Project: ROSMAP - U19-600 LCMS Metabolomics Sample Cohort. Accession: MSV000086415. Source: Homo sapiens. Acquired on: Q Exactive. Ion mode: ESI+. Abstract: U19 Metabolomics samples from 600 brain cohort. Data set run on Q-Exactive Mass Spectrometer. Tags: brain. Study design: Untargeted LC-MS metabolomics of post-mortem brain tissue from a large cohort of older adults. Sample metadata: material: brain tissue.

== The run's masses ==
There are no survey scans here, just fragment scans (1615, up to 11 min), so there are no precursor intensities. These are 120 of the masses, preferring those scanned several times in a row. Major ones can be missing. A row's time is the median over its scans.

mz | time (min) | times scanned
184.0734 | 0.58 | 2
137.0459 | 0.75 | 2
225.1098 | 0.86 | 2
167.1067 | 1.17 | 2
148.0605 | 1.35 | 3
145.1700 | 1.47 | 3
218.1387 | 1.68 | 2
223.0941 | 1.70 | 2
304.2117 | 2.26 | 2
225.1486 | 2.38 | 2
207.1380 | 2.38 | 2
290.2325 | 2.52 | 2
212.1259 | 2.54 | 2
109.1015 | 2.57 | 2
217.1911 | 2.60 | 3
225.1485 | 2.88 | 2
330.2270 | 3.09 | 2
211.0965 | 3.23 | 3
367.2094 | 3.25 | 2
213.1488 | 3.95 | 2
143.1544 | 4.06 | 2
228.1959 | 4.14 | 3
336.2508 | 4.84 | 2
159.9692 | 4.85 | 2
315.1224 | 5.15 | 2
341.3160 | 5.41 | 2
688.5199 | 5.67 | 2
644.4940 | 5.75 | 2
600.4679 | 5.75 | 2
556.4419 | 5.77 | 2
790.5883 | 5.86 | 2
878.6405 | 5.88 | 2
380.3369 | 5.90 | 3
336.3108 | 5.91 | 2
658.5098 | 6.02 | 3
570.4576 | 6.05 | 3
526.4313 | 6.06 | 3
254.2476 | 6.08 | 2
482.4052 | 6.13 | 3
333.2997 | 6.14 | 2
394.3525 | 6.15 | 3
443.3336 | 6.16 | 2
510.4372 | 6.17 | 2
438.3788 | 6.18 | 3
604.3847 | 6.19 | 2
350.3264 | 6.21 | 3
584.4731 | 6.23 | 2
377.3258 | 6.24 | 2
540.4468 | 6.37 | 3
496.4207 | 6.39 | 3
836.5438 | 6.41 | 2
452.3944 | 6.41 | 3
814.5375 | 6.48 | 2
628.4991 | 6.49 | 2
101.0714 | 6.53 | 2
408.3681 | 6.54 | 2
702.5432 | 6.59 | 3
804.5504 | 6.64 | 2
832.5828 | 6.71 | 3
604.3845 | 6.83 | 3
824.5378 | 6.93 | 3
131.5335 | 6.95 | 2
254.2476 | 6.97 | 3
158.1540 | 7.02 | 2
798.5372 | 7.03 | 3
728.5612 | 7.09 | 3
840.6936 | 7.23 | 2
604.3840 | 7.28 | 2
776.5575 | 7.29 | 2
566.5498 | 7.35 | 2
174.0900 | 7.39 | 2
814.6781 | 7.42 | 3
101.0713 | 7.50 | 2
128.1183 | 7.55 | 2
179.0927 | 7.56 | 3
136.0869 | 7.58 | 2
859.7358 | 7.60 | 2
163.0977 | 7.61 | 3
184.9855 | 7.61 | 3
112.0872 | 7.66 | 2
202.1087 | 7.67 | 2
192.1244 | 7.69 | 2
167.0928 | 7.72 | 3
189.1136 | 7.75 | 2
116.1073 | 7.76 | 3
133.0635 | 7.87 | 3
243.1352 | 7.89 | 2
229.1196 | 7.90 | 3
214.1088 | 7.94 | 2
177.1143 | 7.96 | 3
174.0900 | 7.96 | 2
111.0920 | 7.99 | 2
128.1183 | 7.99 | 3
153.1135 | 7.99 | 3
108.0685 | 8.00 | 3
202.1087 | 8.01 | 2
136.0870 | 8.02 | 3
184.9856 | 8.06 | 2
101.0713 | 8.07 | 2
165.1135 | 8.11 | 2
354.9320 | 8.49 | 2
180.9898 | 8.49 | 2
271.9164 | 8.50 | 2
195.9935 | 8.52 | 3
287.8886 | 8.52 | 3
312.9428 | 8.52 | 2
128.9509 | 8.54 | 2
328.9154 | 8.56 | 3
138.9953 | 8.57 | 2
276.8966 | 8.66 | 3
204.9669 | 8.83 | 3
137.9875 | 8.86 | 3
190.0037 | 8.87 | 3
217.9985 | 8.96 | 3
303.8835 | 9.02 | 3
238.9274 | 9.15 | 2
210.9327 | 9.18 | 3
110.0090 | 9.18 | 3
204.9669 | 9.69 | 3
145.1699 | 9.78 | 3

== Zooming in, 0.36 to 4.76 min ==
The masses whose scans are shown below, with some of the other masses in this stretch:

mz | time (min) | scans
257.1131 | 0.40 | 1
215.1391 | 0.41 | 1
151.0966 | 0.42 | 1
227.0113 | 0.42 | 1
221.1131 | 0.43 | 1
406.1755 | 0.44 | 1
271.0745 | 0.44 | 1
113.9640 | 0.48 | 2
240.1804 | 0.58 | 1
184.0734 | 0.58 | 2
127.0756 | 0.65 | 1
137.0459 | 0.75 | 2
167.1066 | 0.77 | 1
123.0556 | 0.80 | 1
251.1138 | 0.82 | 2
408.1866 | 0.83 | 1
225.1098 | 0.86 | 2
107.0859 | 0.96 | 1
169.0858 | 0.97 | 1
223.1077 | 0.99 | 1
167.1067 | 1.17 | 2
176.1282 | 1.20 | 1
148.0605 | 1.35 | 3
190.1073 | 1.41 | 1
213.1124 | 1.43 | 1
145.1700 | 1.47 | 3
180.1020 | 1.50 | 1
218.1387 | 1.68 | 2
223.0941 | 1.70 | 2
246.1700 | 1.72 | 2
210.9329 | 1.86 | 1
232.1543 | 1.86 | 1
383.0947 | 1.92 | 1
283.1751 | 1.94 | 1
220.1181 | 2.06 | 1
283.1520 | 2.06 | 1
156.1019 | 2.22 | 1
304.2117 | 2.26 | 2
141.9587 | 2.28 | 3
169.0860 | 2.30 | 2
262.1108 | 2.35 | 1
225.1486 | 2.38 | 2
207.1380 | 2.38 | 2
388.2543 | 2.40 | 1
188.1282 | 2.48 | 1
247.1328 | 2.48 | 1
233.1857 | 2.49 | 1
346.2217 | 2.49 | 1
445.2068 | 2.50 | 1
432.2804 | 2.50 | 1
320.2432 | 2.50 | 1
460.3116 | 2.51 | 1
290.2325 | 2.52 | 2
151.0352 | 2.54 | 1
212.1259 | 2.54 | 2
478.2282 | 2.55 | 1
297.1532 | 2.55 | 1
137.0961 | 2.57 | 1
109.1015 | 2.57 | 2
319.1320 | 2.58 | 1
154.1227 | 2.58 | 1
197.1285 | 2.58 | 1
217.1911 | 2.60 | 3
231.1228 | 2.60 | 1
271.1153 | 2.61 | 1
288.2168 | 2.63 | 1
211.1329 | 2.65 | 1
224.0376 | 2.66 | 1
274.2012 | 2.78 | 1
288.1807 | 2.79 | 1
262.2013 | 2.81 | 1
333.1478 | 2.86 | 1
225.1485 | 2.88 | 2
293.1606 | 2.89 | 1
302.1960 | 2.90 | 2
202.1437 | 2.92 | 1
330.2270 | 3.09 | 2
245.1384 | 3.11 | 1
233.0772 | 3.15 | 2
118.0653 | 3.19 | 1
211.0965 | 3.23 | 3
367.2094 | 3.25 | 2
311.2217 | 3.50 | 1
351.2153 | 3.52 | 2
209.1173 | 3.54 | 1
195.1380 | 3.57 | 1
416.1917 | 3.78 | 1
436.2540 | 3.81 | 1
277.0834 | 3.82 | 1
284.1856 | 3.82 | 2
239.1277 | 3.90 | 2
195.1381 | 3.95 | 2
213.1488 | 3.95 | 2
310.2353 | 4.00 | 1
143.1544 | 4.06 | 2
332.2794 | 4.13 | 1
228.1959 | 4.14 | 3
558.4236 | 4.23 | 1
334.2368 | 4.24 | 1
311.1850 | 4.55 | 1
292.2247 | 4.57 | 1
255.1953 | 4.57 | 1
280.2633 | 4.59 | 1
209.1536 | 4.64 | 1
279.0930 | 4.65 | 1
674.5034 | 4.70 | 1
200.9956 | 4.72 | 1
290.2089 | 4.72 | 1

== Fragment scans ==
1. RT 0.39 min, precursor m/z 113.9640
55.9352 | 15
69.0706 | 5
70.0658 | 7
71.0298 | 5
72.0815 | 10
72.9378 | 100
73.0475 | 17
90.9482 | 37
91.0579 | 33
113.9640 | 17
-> Probably not a sample metabolite as such: iron adduct ion, FeC2H4NO+. (p = 0.97)

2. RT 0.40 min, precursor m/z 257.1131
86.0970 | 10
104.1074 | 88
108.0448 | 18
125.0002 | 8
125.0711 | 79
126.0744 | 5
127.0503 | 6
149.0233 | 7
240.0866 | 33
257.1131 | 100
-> [M+H]+ of C11H16N2O5; best candidate, uncertain: 1-(beta-Ribofuranosyl)-1,4-dihydronicotinamide, NC(=O)C1=CN(C2OC(CO)C(O)C2O)C=CC1. (p = 0.52).
Peaks: 86.0970 C5H12N+ | 104.1074 C5H14NO+ | 108.0448 C6H6NO+ | 125.0711 C6H9N2O+ | 127.0503 C5H7N2O2+ | 149.0233 C8H5O3+ | 240.0866 C11H14NO5+ loss of NH3 | 257.1131 C11H17N2O5+ precursor
Candidates for C11H16N2O5 [M+H]+, with the chance of each: 1-(beta-Ribofuranosyl)-1,4-dihydronicotinamide, NC(=O)C1=CN(C2OC(CO)C(O)C2O)C=CC1: 52% | O=C(NC1OC(CO)C(O)C1O)C1=CN=CCC1: 4% | not listed: 44%

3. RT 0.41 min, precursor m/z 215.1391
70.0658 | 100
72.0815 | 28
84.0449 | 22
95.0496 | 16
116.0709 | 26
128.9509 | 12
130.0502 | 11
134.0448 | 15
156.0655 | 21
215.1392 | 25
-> Likely formula C10H18N2O3 ([M+H]+, ion C10H19N2O3+). (p = 0.89).
Peaks: 70.0658 C4H8N+ | 72.0815 C4H10N+ | 84.0449 C4H6NO+ | 95.0496 C6H7O+ | 116.0709 C5H10NO2+ loss of C5H9NO | 130.0502 C5H8NO3+ loss of C5H11N | 156.0655 C7H10NO3+ loss of C3H9N | 215.1392 C10H19N2O3+ precursor

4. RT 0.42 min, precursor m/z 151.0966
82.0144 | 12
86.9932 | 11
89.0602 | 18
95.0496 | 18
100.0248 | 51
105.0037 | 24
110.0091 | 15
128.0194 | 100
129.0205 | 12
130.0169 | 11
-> The ion is C6H15O4+. Possibly formed in the source. Much of the strong signal is not assigned to this ion.

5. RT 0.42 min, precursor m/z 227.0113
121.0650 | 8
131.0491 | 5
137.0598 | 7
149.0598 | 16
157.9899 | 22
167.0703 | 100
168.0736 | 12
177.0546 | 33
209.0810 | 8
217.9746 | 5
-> Likely inorganic or metal-containing ion. A better scan would help confirm this. (p = 0.78)

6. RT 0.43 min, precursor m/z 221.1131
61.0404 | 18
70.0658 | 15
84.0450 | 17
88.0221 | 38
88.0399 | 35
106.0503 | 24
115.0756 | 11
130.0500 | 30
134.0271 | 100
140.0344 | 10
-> Likely formula C8H16N2O5 ([M+H]+, ion C8H17N2O5+). A better scan would help confirm this. (p = 0.75).
Peaks: 70.0658 C4H8N+ | 84.0450 C4H6NO+ | 88.0399 C3H6NO2+ | 106.0503 C3H8NO3+ | 115.0756 C6H11O2+ | 130.0500 C5H8NO3+ loss of C3H9NO2 | 140.0344 C6H6NO3+

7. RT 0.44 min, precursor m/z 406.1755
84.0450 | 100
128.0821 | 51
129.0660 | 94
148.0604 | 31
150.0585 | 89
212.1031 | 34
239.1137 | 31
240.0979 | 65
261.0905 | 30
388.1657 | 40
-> [M+H]+ of C15H27N5O6S; a weak lead is Gln-Gln-Met, CSCCC(NC(=O)C(CCC(N)=O)NC(=O)C(N)CCC(N)=O)C(=O)O or something close to it. (p = 0.52). Class: Polypeptides.
Peaks: 84.0450 C4H6NO+ | 128.0821 C5H10N3O+ | 129.0660 C5H9N2O2+ | 148.0604 C5H10NO4+ | 150.0585 C5H12NO2S+ | 212.1031 C9H14N3O3+ | 239.1137 C10H15N4O3+ | 240.0979 C10H14N3O4+ | 261.0905 C10H17N2O4S+ | 388.1657 C15H26N5O5S+ loss of H2O

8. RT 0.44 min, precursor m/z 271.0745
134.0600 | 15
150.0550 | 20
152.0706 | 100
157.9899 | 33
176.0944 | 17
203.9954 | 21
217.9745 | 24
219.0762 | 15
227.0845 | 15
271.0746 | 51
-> Likely formula C11H14N2O4S ([M+H]+, ion C11H15N2O4S+). (p = 0.76).
Peaks: 134.0600 C8H8NO+ | 150.0550 C8H8NO2+ | 152.0706 C8H10NO2+ | 176.0944 C10H12N2O+• | 219.0762 C11H11N2O3+ | 227.0845 C10H15N2O2S+ loss of CO2 | 271.0746 C11H15N2O4S+ precursor
Candidates for C11H14N2O4S [M+H]+, with the chance of each: Cc1ncc(CO)c(C2NC(C(=O)O)CS2)c1O: 23% | Cc1ncc(CO)c(C=NC(CS)C(=O)O)c1O (in silico): 4% | not listed: 73%

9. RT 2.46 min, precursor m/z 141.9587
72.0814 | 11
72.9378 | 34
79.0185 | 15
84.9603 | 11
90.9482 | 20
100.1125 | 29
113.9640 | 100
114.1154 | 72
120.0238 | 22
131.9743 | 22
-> Likely inorganic or metal-containing ion. (p = 0.80)

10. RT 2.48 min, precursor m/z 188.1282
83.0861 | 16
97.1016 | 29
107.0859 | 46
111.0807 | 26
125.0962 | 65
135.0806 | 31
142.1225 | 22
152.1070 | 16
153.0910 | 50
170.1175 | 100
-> [M+H]+ of C9H17NO3; best candidate, uncertain: 9-amino-9-oxononanoic acid, NC(=O)CCCCCCCC(=O)O. (p = 0.51).
Peaks: 83.0861 C6H11+ | 97.1016 C7H13+ loss of C2H5NO3 | 107.0859 C8H11+ | 111.0807 C7H11O+ loss of C2H7NO2 | 125.0962 C8H13O+ loss of CH5NO2 | 135.0806 C9H11O+ loss of 2 H2O + NH3 | 142.1225 C8H16NO+ loss of CH2O2 | 152.1070 C9H14NO+ loss of 2 H2O | 153.0910 C9H13O2+ loss of H2O + NH3 | 170.1175 C9H16NO2+ loss of H2O
Candidates for C9H17NO3 [M+H]+, with the chance of each: 9-amino-9-oxononanoic acid, NC(=O)CCCCCCCC(=O)O: 51% | 8-amino-7-oxononanoic acid, CC(N)C(=O)CCCCCC(=O)O: 7% | 8-amino-2-methyl-8-oxooctanoic acid, CC(CCCCCC(N)=O)C(=O)O: 5% | not listed: 37%

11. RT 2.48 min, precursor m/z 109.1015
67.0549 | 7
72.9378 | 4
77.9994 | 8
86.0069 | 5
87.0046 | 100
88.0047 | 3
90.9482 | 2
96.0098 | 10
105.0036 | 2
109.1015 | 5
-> The ion is C8H13+. A better scan would help confirm this. Much of the strong signal is not assigned to this ion.

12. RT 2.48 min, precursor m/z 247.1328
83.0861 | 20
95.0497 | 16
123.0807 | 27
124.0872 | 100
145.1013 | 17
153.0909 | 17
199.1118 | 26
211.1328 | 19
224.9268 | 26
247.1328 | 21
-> Best ion formula, uncertain: C15H19O3+. (p = 0.70).
Peaks: 83.0861 C6H11+ | 95.0497 C6H7O+ | 123.0807 C8H11O+ | 145.1013 C11H13+ | 153.0909 C9H13O2+ loss of C6H6O | 199.1118 C14H15O+ loss of CH4O2 | 247.1328 C15H19O3+ precursor

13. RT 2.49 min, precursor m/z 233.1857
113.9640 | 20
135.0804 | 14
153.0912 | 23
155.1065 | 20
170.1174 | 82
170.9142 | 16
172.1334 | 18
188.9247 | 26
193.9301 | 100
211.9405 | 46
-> Best ion formula, uncertain: C11H25N2O3+. The call may need more than this one scan. Much of the strong signal is not assigned to this ion.

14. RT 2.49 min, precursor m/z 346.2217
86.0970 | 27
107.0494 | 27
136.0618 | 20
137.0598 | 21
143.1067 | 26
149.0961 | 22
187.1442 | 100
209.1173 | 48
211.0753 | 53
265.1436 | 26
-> Best ion formula, uncertain: C17H32NO6+. A better scan would help confirm this.

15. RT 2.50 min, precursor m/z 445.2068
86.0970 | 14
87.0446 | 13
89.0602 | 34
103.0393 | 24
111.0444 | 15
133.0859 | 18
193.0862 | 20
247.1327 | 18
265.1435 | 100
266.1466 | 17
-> Precursor loses C6H12O6 to 265.1435. Fragments with one fitting formula: 133.0859 C6H13O3+, 111.0444 C6H7O2+, 103.0393 C4H7O3+, 89.0602 C4H9O2+, 87.0446 C4H7O2+, 86.0970 C5H12N+. Possible markers: 133.0859 (polyethylene glycol unit), 89.0602 (polyethylene glycol unit). Formula: undetermined. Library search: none.

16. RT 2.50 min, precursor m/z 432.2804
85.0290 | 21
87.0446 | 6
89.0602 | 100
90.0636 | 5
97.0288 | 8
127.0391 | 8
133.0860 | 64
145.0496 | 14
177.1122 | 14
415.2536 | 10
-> Likely Nonaethylene glycol, OCCOCCOCCOCCOCCOCCOCCOCCOCCO (C18H38O10, [M+NH4]+). (p = 0.85). Class: Organooxygen compounds.
Peaks: 85.0290 C4H5O2+ | 87.0446 C4H7O2+ | 89.0602 C4H9O2+ (piece *CCOCCO) | 97.0288 C5H5O2+ | 127.0391 C6H7O3+ | 133.0860 C6H13O3+ (piece *CCOCCOCCO) | 145.0496 C6H9O4+ | 177.1122 C8H17O4+ (piece *CCOCCOCCOCCO) | 415.2536 C18H39O10+ loss of NH3
Candidates for C18H38O10 [M+NH4]+, with the chance of each: Nonaethylene glycol, OCCOCCOCCOCCOCCOCCOCCOCCOCCO: 85% | not listed: 15%

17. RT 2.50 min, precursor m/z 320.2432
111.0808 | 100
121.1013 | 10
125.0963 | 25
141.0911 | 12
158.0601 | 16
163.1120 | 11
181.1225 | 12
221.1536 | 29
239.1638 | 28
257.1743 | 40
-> Likely formula C16H30O5 ([M+NH4]+, ion C16H34NO5+). (p = 0.84).
Peaks: 111.0808 C7H11O+ | 121.1013 C9H13+ | 125.0963 C8H13O+ | 141.0911 C8H13O2+ | 163.1120 C11H15O+ | 221.1536 C14H21O2+ | 239.1638 C14H23O3+

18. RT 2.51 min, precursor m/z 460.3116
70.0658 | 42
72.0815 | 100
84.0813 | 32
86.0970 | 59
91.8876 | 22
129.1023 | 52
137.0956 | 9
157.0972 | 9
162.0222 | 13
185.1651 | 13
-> Fragments with one fitting formula: 157.0972 C7H13N2O2+, 129.1023 C6H13N2O+, 86.0970 C5H12N+, 84.0813 C5H10N+. Possible markers: 86.0970 (leucine or isoleucine immonium), 84.0813 (lysine or pipecolate immonium). Formula: undetermined. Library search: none.

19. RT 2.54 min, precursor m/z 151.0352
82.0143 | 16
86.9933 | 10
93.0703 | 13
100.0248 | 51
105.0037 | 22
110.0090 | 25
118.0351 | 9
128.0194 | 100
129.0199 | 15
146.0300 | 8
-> Probably not a sample metabolite as such: magnesium adduct ion, MgC5H7N2O2+. (p = 0.79)

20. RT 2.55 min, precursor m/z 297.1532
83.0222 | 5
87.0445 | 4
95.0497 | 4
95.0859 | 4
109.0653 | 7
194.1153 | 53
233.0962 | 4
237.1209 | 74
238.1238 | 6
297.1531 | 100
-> Fragments with one fitting formula: 109.0653 C7H9O+, 95.0859 C7H11+, 95.0497 C6H7O+, 87.0445 C4H7O2+. Formula: undetermined. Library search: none.

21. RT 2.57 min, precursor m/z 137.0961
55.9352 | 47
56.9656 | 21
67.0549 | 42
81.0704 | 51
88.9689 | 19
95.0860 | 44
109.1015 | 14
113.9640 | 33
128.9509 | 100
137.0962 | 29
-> Likely formula C9H12O ([M+H]+, ion C9H13O+). Much of the strong signal is not assigned to this ion.

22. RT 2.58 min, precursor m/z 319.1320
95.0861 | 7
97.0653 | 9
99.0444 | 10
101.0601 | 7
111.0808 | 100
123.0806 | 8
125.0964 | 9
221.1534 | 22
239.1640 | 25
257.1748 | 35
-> Fragments with one fitting formula: 125.0964 C8H13O+, 123.0806 C8H11O+, 111.0808 C7H11O+, 101.0601 C5H9O2+, 99.0444 C5H7O2+, 97.0653 C6H9O+, 95.0861 C7H11+. Formula: undetermined. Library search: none.

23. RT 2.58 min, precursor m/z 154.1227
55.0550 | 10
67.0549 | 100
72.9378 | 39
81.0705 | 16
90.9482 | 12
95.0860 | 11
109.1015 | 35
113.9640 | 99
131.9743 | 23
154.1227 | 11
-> Comes out with scan 21, and the two masses fit one molecule, C9H12O, as [M+H]+ there and [M+NH4]+ here. That would make the ion C9H16NO+.

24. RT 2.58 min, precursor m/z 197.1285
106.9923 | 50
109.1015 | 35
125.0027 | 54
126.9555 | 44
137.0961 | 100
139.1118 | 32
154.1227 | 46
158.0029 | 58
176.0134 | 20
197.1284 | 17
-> Best ion formula, uncertain: C10H17N2O2+. (p = 0.76).
Peaks: 109.1015 C8H13+ loss of C2H4N2O2 | 137.0961 C9H13O+ loss of CH4N2O | 139.1118 C9H15O+ loss of CH2N2O | 154.1227 C9H16NO+ loss of HNCO | 197.1284 C10H17N2O2+ precursor

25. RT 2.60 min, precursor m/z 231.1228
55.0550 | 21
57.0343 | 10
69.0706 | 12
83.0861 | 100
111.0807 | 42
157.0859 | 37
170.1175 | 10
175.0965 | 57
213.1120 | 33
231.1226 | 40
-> Likely formula C11H18O5 ([M+H]+, ion C11H19O5+). (p = 0.88).
Peaks: 55.0550 C4H7+ | 57.0343 C3H5O+ | 69.0706 C5H9+ | 83.0861 C6H11+ | 111.0807 C7H11O+ | 157.0859 C8H13O3+ loss of C3H6O2 | 175.0965 C8H15O4+ loss of C3H4O | 213.1120 C11H17O4+ loss of H2O | 231.1226 C11H19O5+ precursor
Candidates for C11H18O5 [M+H]+, with the chance of each: 8-(oxiran-2-ylmethoxy)-8-oxooctanoic acid, O=C(O)CCCCCCC(=O)OCC1CO1: 28% | not listed: 72%

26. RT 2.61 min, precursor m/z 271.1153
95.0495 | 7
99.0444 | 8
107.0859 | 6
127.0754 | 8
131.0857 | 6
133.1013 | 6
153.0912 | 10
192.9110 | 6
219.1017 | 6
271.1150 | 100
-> Best ion formula, uncertain: C11H20NaO6+. (p = 0.53).
Peaks: 95.0495 C6H7O+ | 99.0444 C5H7O2+ | 107.0859 C8H11+ | 127.0754 C7H11O2+ | 131.0857 C10H11+ | 133.1013 C10H13+ | 153.0912 C9H13O2+ | 271.1150 C11H20NaO6+ precursor

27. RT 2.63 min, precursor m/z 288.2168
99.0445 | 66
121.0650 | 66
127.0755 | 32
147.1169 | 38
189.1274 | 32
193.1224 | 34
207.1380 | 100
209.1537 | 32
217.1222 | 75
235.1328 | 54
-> Best ion formula, uncertain: C15H30NO4+. A better scan would help confirm this. (p = 0.88).
Peaks: 99.0445 C5H7O2+ | 121.0650 C8H9O+ | 127.0755 C7H11O2+ | 147.1169 C11H15+ | 189.1274 C13H17O+ | 193.1224 C12H17O2+ | 207.1380 C13H19O2+ | 209.1537 C13H21O2+

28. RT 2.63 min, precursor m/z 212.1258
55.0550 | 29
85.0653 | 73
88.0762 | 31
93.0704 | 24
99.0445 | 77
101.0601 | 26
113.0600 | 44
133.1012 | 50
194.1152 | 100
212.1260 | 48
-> Precursor loses H2O to 194.1152. Fragments with one fitting formula: 101.0601 C5H9O2+, 88.0762 C4H10NO+, 85.0653 C5H9O+. Candidate ion formulas, none certain: C9H19NNaO3+ 0.24. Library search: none.

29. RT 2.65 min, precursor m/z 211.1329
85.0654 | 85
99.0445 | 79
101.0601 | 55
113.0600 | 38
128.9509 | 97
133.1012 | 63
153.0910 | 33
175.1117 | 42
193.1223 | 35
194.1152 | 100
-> Likely formula C12H18O3 ([M+H]+, ion C12H19O3+). (p = 0.90).
Peaks: 85.0654 C5H9O+ | 99.0445 C5H7O2+ | 101.0601 C5H9O2+ | 113.0600 C6H9O2+ loss of C6H10O | 133.1012 C10H13+ loss of C2H6O3 | 153.0910 C9H13O2+ loss of C3H6O | 175.1117 C12H15O+ loss of 2 H2O | 193.1223 C12H17O2+ loss of H2O

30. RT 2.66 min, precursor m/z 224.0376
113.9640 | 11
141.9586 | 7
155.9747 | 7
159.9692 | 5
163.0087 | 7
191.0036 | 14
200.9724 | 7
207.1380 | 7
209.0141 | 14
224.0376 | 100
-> Likely formula C10H9NO3S ([M+H]+, ion C10H10NO3S+).

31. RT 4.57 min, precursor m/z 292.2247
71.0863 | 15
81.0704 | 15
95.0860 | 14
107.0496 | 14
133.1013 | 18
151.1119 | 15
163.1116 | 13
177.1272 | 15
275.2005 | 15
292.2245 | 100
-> Fragments with one fitting formula: 95.0860 C7H11+, 81.0704 C6H9+. Formula: undetermined. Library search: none.

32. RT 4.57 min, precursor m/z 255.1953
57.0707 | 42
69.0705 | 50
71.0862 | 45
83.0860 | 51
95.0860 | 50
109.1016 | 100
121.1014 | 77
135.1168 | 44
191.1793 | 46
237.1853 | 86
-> Likely formula C15H26O3 ([M+H]+, ion C15H27O3+). (p = 0.82).
Peaks: 57.0707 C4H9+ | 69.0705 C5H9+ | 71.0862 C5H11+ | 83.0860 C6H11+ | 95.0860 C7H11+ | 109.1016 C8H13+ | 121.1014 C9H13+ | 135.1168 C10H15+ | 191.1793 C14H23+ loss of CH2O2 + H2O | 237.1853 C15H25O2+ loss of H2O

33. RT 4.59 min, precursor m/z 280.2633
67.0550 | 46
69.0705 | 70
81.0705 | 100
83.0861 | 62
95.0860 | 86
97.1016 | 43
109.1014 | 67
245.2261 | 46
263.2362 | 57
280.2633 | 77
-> Tentatively the lipid FA 18:2 amide (C18H33NO, [M+H]+). (p = 0.66).
Peaks: 67.0550 C5H7+ | 69.0705 C5H9+ | 81.0705 C6H9+ | 83.0861 C6H11+ | 95.0860 C7H11+ | 97.1016 C7H13+ | 109.1014 C8H13+ | 245.2261 C18H29+ loss of H2O + NH3 | 280.2633 C18H34NO+ precursor

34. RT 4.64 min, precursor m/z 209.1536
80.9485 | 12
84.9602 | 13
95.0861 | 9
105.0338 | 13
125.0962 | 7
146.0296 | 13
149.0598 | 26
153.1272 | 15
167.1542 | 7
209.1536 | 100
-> Best ion formula, uncertain: C13H21O2+. (p = 0.67).
Peaks: 95.0861 C7H11+ | 105.0338 C7H5O+ | 125.0962 C8H13O+ loss of C5H8O | 153.1272 C10H17O+ loss of C3H4O | 209.1536 C13H21O2+ precursor

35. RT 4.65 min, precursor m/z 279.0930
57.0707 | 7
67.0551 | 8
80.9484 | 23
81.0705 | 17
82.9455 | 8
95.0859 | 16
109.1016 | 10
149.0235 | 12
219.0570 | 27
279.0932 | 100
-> Best ion formula, uncertain: C18H16OP+.

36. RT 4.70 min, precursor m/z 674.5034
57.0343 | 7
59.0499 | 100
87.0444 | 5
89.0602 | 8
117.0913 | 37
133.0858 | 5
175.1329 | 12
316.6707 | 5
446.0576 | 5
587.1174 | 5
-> Likely PPG (11), CC(O)COC(C)COC(C)COC(C)COC(C)COC(C)COC(C)COC(C)COC(C)COC(C)COC(C)CO (C33H68O12, [M+NH4]+). (p = 0.85). Class: Organooxygen compounds.
Peaks: 57.0343 C3H5O+ | 59.0499 C3H7O+ | 87.0444 C4H7O2+ | 89.0602 C4H9O2+ (piece *COC(C)CO) | 117.0913 C6H13O2+ | 133.0858 C6H13O3+ | 175.1329 C9H19O3+
Candidates for C33H68O12 [M+NH4]+, with the chance of each: PPG (11), CC(O)COC(C)COC(C)COC(C)COC(C)COC(C)COC(C)COC(C)COC(C)COC(C)COC(C)CO: 85% | not listed: 15%

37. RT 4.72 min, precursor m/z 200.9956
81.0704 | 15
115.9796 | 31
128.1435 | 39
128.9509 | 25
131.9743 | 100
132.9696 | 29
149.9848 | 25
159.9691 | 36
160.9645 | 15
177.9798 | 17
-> Likely inorganic or metal-containing ion. (p = 0.80)

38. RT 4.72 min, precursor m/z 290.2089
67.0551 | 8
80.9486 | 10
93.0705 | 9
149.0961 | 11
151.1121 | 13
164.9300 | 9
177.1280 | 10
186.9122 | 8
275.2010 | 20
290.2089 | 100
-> Best ion formula, uncertain: C16H29NNaO2+. A better scan would help confirm this.

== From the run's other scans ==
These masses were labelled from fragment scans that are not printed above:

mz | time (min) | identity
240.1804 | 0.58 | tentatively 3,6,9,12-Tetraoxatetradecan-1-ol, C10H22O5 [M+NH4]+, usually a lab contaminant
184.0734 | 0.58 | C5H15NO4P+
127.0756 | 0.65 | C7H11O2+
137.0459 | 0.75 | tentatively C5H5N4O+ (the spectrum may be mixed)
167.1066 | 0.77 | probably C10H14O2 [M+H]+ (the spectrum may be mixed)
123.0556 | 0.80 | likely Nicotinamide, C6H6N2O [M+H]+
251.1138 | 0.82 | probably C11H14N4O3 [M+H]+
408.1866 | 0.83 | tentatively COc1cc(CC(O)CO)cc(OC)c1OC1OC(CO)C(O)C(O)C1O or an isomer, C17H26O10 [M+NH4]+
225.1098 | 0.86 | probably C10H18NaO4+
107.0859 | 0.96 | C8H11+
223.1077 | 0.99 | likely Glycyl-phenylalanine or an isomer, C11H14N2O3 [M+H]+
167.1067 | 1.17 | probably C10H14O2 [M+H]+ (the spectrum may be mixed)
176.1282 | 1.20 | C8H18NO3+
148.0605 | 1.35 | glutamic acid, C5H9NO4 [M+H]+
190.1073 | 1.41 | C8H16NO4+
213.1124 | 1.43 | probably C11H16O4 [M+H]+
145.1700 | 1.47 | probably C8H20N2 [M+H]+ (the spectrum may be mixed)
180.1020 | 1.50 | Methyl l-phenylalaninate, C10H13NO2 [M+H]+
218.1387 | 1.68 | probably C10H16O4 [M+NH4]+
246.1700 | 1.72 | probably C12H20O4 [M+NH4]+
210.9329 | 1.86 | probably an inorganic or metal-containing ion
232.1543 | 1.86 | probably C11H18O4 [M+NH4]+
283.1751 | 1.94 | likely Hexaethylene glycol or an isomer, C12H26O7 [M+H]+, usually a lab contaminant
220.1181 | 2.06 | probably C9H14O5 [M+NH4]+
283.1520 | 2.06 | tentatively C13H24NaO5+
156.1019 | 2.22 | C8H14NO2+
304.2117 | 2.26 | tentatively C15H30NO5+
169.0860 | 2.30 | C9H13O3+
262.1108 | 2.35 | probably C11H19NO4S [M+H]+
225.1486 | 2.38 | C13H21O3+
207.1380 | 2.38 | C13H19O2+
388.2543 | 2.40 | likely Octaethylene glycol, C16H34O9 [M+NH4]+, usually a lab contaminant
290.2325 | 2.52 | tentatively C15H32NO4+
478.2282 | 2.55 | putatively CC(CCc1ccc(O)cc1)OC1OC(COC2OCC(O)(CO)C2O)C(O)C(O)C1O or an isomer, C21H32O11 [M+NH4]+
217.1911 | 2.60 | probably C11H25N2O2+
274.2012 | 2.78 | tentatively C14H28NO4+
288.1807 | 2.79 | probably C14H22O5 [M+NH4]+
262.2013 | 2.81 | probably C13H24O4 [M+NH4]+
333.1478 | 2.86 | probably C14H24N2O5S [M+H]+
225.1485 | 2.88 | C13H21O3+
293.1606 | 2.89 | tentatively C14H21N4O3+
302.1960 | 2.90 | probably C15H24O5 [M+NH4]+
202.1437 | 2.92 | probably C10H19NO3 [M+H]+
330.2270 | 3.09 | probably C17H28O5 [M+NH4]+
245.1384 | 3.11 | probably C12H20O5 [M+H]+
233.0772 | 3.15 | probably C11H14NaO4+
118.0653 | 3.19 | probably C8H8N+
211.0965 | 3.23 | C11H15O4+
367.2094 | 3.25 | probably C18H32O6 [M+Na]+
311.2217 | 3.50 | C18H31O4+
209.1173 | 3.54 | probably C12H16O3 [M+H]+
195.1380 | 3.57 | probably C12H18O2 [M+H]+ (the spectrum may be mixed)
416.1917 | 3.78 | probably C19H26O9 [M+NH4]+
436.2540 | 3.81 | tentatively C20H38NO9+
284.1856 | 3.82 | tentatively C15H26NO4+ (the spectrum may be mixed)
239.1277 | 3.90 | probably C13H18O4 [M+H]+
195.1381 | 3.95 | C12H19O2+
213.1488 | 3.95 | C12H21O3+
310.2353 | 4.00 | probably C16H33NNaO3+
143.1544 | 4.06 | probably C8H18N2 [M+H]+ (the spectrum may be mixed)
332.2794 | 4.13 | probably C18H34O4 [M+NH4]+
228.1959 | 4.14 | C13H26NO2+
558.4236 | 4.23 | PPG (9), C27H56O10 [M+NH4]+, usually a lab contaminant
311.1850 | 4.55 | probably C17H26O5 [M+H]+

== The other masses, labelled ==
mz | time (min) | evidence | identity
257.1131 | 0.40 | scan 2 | tentatively 1-(beta-Ribofuranosyl)-1,4-dihydronicotinamide, C11H16N2O5 [M+H]+
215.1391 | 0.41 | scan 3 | probably C10H18N2O3 [M+H]+
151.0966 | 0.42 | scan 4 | probably C6H15O4+ (the spectrum may be mixed)
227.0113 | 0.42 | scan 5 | probably an inorganic or metal-containing ion
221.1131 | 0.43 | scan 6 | probably C8H16N2O5 [M+H]+
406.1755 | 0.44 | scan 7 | tentatively Gln-Gln-Met or an isomer, C15H27N5O6S [M+H]+
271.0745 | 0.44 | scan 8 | probably C11H14N2O4S [M+H]+
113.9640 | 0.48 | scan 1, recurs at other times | probably an iron adduct ion (perhaps background, or a peak's tail)
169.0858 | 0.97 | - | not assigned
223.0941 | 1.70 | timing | probably [M+Na]+ of the molecule that gives 218.1387 (C10H16O4)
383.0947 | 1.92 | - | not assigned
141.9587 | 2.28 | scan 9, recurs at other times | probably an inorganic or metal-containing ion (perhaps background, or a peak's tail)
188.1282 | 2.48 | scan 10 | tentatively 9-amino-9-oxononanoic acid, C9H17NO3 [M+H]+
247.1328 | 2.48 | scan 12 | tentatively C15H19O3+
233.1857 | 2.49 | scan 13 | tentatively C11H25N2O3+ (the spectrum may be mixed)
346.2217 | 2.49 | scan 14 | tentatively C17H32NO6+
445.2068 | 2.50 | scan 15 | not assigned
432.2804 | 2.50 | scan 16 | likely Nonaethylene glycol, C18H38O10 [M+NH4]+, usually a lab contaminant
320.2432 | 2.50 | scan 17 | probably C16H30O5 [M+NH4]+
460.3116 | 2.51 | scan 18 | not assigned
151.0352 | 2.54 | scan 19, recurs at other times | probably a magnesium adduct ion (perhaps background, or a peak's tail)
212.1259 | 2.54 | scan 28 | not assigned
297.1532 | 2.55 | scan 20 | not assigned
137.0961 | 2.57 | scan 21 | probably C9H12O [M+H]+ (the spectrum may be mixed)
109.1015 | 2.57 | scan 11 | probably C8H13+ (the spectrum may be mixed)
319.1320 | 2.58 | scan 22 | not assigned
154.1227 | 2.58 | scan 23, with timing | probably [M+NH4]+ of the molecule that gives 137.0961 (C9H12O)
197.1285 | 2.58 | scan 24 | tentatively C10H17N2O2+
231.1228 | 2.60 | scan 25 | probably C11H18O5 [M+H]+
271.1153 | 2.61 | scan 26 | tentatively C11H20NaO6+
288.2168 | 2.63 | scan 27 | tentatively C15H30NO4+
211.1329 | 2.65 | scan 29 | probably C12H18O3 [M+H]+
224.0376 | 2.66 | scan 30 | probably C10H9NO3S [M+H]+
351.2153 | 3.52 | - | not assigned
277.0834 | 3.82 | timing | probably [M+K]+ of the molecule that gives 239.1277 (C13H18O4)
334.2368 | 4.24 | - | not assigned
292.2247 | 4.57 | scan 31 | not assigned
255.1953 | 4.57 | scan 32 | probably C15H26O3 [M+H]+
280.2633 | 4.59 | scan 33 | tentatively FA 18:2 amide, C18H33NO [M+H]+
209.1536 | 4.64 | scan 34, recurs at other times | tentatively C13H21O2+ (perhaps background, or a peak's tail)
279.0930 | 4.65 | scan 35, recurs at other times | tentatively C18H16OP+ (perhaps background, or a peak's tail)
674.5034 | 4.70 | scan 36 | likely PPG (11), C33H68O12 [M+NH4]+, usually a lab contaminant
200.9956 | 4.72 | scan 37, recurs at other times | probably an inorganic or metal-containing ion (perhaps background, or a peak's tail)
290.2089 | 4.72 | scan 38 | tentatively C16H29NNaO2+

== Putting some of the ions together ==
- At 1.68 min, 2 masses probably come from one molecule, C10H16O4: 218.1387 [M+NH4]+ and 223.0941 [M+Na]+.
- At 2.57 min, 2 masses probably come from one molecule, C9H12O: 137.0961 [M+H]+ and 154.1227 [M+NH4]+.
- At 3.90 min, 2 masses probably come from one molecule, C13H18O4: 239.1277 [M+H]+ and 277.0834 [M+K]+.